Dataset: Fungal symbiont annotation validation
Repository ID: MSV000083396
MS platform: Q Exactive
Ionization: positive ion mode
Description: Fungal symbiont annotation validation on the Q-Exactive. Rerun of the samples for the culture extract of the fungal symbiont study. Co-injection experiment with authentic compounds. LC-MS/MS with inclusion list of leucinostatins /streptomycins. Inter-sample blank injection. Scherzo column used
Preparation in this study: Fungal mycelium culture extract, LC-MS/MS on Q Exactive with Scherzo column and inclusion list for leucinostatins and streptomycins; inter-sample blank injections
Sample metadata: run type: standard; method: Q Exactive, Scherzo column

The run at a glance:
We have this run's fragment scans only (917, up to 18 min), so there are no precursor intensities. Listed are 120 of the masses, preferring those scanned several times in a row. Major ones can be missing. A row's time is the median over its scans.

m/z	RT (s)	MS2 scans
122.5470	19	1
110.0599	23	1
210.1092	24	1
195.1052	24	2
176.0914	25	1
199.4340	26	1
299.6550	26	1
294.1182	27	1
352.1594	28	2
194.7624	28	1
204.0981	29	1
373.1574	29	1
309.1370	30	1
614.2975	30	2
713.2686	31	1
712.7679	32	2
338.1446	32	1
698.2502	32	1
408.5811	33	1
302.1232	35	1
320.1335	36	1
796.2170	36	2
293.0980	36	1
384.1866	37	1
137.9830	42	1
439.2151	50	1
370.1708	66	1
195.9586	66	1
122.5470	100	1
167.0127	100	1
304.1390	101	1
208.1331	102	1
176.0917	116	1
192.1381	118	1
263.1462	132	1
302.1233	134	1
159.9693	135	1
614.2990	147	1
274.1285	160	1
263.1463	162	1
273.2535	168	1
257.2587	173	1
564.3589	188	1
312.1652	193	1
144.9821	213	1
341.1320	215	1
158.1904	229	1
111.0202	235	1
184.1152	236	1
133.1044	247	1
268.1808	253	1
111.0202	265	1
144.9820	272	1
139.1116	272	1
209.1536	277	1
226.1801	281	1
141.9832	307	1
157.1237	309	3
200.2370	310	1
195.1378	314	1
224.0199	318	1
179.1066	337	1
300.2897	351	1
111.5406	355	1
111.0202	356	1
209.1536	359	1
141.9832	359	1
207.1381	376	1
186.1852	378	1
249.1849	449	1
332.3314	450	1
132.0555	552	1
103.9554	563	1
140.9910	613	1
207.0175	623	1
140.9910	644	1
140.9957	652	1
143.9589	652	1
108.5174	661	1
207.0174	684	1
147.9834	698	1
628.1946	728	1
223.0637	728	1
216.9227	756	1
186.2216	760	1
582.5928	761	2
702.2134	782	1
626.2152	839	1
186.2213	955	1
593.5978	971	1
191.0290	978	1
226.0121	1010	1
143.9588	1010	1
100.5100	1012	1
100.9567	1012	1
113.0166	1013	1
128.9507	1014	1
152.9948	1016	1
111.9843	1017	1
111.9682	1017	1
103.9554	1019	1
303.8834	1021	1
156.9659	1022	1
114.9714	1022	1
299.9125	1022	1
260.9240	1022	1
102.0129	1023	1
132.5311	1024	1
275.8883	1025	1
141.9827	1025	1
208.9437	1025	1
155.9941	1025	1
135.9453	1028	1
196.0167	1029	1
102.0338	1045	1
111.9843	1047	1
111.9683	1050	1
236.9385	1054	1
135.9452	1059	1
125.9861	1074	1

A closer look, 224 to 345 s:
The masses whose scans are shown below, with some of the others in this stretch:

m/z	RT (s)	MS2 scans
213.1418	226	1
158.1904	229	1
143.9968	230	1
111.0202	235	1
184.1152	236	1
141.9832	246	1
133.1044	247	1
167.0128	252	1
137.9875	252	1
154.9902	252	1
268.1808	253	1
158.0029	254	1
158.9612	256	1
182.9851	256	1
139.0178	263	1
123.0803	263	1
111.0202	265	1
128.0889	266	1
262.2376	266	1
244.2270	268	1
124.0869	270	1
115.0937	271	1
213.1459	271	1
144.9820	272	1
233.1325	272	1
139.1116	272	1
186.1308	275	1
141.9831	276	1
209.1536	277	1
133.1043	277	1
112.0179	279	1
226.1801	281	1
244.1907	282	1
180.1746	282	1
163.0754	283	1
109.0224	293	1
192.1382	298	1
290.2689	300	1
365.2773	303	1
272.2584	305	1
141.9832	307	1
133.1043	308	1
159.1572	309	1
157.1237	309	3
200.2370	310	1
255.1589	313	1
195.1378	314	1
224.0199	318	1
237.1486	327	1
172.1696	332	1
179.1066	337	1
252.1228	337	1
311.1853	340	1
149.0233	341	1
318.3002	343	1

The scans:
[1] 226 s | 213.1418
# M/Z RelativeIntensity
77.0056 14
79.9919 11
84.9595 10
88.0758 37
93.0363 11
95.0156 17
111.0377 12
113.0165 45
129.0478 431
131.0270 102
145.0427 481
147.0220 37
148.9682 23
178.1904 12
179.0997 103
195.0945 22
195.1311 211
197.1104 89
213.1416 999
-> Losses from the precursor: H2O to 195.1311. No formula scored well. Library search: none.

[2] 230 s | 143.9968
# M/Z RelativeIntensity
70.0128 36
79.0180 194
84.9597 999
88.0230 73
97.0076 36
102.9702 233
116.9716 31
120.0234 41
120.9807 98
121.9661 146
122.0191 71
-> Likely inorganic or metal-containing ion. Estimated probability 0.80.

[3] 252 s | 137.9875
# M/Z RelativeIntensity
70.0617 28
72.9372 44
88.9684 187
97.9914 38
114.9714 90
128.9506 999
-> Likely inorganic or metal-containing ion. Estimated probability 0.80.

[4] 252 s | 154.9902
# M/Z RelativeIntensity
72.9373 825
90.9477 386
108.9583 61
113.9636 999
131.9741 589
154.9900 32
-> Likely inorganic or metal-containing ion. Estimated probability 0.80.

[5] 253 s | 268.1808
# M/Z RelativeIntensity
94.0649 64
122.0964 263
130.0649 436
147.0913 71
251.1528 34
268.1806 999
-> C17H22N3+; most likely C17H21N3 as [M+H]+. No structure assigned. Estimated probability 0.94. Likely class: Benzene and substituted derivatives.
Peaks: m/z 94.0649 C6H8N+ (C11H14N2 lost); m/z 122.0964 C8H12N+ (C9H10N2 lost); m/z 130.0649 C9H8N+ (C8H14N2 lost); m/z 147.0913 C9H11N2+ (C8H11N lost); m/z 268.1806 precursor

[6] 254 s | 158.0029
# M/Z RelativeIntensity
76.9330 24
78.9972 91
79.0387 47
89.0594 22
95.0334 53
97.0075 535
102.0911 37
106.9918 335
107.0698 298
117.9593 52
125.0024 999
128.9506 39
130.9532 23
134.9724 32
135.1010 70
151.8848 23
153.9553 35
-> No formula scored well. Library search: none.

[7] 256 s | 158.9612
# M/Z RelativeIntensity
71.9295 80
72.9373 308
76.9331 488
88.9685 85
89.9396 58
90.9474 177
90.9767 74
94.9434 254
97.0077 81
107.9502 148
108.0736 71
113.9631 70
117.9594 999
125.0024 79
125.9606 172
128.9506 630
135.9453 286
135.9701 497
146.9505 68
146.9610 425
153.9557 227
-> Likely inorganic or metal-containing ion. Estimated probability 0.80.

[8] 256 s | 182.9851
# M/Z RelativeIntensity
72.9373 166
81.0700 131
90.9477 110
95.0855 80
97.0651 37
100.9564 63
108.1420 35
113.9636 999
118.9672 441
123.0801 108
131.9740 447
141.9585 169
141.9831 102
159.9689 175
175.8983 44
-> Likely inorganic or metal-containing ion. Estimated probability 0.80.

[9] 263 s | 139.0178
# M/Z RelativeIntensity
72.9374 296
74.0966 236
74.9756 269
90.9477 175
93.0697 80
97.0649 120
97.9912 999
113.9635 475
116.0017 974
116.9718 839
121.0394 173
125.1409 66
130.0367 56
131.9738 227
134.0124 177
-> Likely inorganic or metal-containing ion. Estimated probability 0.80.

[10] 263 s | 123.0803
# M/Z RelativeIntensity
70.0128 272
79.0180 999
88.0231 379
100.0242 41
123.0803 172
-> C8H11O+; most likely C8H10O as [M+H]+. No structure assigned. Estimated probability 0.96.
Peaks: m/z 79.0180 C5H3O+ (C3H8 lost); m/z 123.0803 precursor

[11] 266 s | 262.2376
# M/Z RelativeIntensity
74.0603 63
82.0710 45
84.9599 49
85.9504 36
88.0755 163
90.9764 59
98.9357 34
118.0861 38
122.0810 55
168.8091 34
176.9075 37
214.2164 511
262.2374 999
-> Composition C14H32NO3+; not identified further. Estimated probability 0.94. Likely class: Organonitrogen compounds.
Peaks: m/z 74.0603 C3H8NO+ (C11H24O2 lost); m/z 88.0755 C4H10NO+ (C10H22O2 lost); m/z 118.0861 C5H12NO2+ (C9H20O lost); m/z 122.0810 C4H12NO3+ (C10H20 lost); m/z 214.2164 C13H28NO+ (CH4O2 lost); m/z 262.2374 precursor
Ranked candidates for C14H32NO3 [M]+: CCCCCCCCCC[N+](O)(CCO)CCO (in silico) 0.15; not listed 0.85

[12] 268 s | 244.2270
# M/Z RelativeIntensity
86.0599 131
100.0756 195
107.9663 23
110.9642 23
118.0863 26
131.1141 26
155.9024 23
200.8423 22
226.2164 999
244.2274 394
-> C14H30NO2+; most likely C14H29NO2 as [M+H]+. No structure assigned. Estimated probability 0.94.
Peaks: m/z 86.0599 C4H8NO+ (C10H22O lost); m/z 100.0756 C5H10NO+ (C9H20O lost); m/z 226.2164 C14H28NO+ (H2O lost); m/z 244.2274 precursor

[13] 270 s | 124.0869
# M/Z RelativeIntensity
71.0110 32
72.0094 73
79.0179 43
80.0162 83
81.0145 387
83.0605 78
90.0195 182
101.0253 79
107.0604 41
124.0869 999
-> C6H10N3+; most likely C6H9N3 as [M+H]+. No structure assigned.

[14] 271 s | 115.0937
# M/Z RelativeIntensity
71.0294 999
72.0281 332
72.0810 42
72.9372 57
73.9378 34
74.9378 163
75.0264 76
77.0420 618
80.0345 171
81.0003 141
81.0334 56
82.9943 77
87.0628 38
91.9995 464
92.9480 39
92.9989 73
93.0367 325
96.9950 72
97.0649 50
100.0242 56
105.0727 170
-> No formula scored well. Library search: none.

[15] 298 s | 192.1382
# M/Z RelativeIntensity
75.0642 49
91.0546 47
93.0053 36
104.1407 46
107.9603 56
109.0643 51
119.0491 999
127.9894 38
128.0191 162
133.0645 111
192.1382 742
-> Composition C12H18NO+; not identified further. Estimated probability 1.00. Likely class: Benzene and substituted derivatives.
Peaks: m/z 91.0546 C7H7+ (C5H11NO lost); m/z 109.0643 C7H9O+ (C5H9N lost); m/z 119.0491 C8H7O+ (C4H11N lost); m/z 133.0645 C9H9O+ (C3H9N lost); m/z 192.1382 precursor

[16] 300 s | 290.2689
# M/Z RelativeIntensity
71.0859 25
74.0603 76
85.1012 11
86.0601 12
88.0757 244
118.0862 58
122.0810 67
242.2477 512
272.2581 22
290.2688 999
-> Ion formula probably C16H36NO3+. Estimated probability 0.50.
Peaks: m/z 71.0859 C5H11+; m/z 74.0603 C3H8NO+; m/z 88.0757 C4H10NO+; m/z 118.0862 C5H12NO2+ (C11H24O lost); m/z 122.0810 C4H12NO3+ (C12H24 lost); m/z 242.2477 C15H32NO+ (CH4O2 lost); m/z 272.2581 C16H34NO2+ (H2O lost); m/z 290.2688 precursor

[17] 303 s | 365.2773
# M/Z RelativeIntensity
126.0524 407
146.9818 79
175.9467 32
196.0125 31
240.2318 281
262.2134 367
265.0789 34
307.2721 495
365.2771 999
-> Lauramidopropyl betaine, CCCCCCCCCCCC(=O)NCCC[N+](C)(C)CC(=O)[O-] or a close isomer (C19H38N2O3, [M+Na]+). Estimated probability 0.94. Likely class: Carboxylic acids and derivatives.
Peaks: m/z 126.0524 C4H9NNaO2+; m/z 240.2318 C15H30NO+ (C4H8NNaO2 lost); m/z 262.2134 C15H29NNaO+ (C4H9NO2 lost); m/z 307.2721 C17H36N2NaO+ (C2H2O2 lost); m/z 365.2771 precursor

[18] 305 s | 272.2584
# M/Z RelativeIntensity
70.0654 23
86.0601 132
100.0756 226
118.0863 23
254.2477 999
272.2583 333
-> C16H34NO2+; most likely C16H33NO2 as [M+H]+. No structure assigned. Estimated probability 0.81.
Peaks: m/z 86.0601 C4H8NO+ (C12H26O lost); m/z 100.0756 C5H10NO+ (C11H24O lost); m/z 254.2477 C16H32NO+ (H2O lost); m/z 272.2583 precursor
Ranked candidates for C16H33NO2 [M+H]+: CCCCCCCCCCCCN1CCOC(O)C1 (in silico) 0.11; not listed 0.89

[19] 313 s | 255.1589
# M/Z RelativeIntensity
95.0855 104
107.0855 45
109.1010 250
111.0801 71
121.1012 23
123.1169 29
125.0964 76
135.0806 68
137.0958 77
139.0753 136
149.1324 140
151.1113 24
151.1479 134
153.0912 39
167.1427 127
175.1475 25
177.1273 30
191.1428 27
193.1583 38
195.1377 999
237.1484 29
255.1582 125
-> Composition C14H23O4+; not identified further. Estimated probability 0.99.
Peaks: m/z 95.0855 C7H11+ (C7H12O4 lost); m/z 107.0855 C8H11+ (C6H12O4 lost); m/z 109.1010 C8H13+ (C6H10O4 lost); m/z 111.0801 C7H11O+ (C7H12O3 lost); m/z 125.0964 C8H13O+ (C6H10O3 lost); m/z 135.0806 C9H11O+ (C5H12O3 lost); m/z 137.0958 C9H13O+ (C5H10O3 lost); m/z 139.0753 C8H11O2+ (C6H12O2 lost); m/z 149.1324 C11H17+ (C3H6O4 lost); m/z 151.1479 C11H19+ (C3H4O4 lost); m/z 167.1427 C11H19O+ (C3H4O3 lost); m/z 195.1377 C12H19O2+ (C2H4O2 lost); m/z 255.1582 precursor

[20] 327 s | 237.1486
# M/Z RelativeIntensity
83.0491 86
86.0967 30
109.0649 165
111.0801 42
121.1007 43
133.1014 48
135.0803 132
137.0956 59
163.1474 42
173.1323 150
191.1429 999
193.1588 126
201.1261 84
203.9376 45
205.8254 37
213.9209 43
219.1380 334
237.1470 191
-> C14H21O3+; most likely C14H20O3 as [M+H]+. No structure assigned. Estimated probability 0.97.
Peaks: m/z 83.0491 C5H7O+ (C9H14O2 lost); m/z 109.0649 C7H9O+ (C7H12O2 lost); m/z 111.0801 C7H11O+ (C7H10O2 lost); m/z 121.1007 C9H13+ (C5H8O3 lost); m/z 133.1014 C10H13+ (C4H8O3 lost); m/z 135.0803 C9H11O+ (C5H10O2 lost); m/z 137.0956 C9H13O+ (C5H8O2 lost); m/z 163.1474 C12H19+ (C2H2O3 lost); m/z 173.1323 C13H17+ (CH2O2 + H2O lost); m/z 191.1429 C13H19O+ (CH2O2 lost); m/z 193.1588 C13H21O+ (CO2 lost); m/z 219.1380 C14H19O2+ (H2O lost); m/z 237.1470 precursor

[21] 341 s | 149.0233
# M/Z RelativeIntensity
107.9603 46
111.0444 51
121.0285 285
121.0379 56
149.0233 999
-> Composition C8H5O3+; not identified further. Estimated probability 1.00.
Peaks: m/z 121.0285 C7H5O2+ (CO lost); m/z 149.0233 precursor

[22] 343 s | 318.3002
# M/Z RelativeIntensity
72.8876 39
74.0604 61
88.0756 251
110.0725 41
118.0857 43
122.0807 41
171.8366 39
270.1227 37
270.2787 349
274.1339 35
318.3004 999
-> Composition C18H40NO3+; not identified further. Estimated probability 0.99.
Peaks: m/z 74.0604 C3H8NO+; m/z 88.0756 C4H10NO+; m/z 118.0857 C5H12NO2+; m/z 122.0807 C4H12NO3+ (C14H28 lost); m/z 270.2787 C17H36NO+ (CH4O2 lost); m/z 318.3004 precursor
Ranked candidates for C18H39NO3 [M+H]+: N,N-bis(2-hydroxyethyl)tetradecan-1-amine oxide, CCCCCCCCCCCCCC[N+]([O-])(CCO)CCO 0.27; not listed 0.73

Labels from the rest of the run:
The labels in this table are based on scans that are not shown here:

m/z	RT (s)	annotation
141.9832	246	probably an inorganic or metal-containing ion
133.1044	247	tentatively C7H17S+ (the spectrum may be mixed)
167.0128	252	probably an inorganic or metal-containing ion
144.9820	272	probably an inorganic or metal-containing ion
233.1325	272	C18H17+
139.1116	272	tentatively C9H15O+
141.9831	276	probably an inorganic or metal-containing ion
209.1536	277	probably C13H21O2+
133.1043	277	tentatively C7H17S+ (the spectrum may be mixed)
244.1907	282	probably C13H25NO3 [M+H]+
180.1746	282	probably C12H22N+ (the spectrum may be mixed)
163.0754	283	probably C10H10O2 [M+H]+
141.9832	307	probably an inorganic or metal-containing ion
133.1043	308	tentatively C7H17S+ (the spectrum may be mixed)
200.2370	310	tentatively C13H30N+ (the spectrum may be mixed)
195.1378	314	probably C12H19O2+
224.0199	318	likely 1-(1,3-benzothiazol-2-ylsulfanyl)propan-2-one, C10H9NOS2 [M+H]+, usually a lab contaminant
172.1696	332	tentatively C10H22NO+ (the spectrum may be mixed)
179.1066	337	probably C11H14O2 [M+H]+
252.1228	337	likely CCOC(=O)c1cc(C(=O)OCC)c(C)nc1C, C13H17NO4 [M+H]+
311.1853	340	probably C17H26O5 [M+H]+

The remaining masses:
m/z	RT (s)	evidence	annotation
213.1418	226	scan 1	unlabelled
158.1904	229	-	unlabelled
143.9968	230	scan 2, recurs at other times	probably an inorganic or metal-containing ion (perhaps background, or a peak's tail)
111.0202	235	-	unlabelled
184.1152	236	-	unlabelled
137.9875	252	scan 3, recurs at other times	probably an inorganic or metal-containing ion (perhaps background, or a peak's tail)
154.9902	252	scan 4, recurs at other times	probably an inorganic or metal-containing ion (perhaps background, or a peak's tail)
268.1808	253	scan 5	probably C17H21N3 [M+H]+
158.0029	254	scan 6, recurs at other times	unlabelled (perhaps background, or a peak's tail)
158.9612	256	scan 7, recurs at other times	probably an inorganic or metal-containing ion (perhaps background, or a peak's tail)
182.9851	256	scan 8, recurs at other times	probably an inorganic or metal-containing ion (perhaps background, or a peak's tail)
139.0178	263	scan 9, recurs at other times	probably an inorganic or metal-containing ion (perhaps background, or a peak's tail)
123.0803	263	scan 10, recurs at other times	probably C8H10O [M+H]+ (perhaps background, or a peak's tail)
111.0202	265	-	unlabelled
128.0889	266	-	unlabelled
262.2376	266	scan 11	C14H32NO3+
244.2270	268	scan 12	probably C14H29NO2 [M+H]+
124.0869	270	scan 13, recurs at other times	probably C6H9N3 [M+H]+ (perhaps background, or a peak's tail)
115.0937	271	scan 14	unlabelled
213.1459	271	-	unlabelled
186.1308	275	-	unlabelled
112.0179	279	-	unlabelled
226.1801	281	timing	probably [M+H-H2O]+ of the molecule that gives 244.1907 (C13H25NO3)
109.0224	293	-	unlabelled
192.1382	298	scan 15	C12H18NO+
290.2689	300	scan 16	tentatively C16H36NO3+
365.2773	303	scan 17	Lauramidopropyl betaine or an isomer, C19H38N2O3 [M+Na]+, usually a lab contaminant
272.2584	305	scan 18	probably C16H33NO2 [M+H]+
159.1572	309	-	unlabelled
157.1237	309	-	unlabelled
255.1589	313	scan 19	C14H23O4+
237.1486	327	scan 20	probably C14H20O3 [M+H]+
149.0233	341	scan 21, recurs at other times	C8H5O3+ (perhaps background, or a peak's tail)
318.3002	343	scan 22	C18H40NO3+

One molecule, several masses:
- At 282 s, 2 masses probably come from one molecule, C13H25NO3: 244.1907 [M+H]+ and 226.1801 [M+H-H2O]+.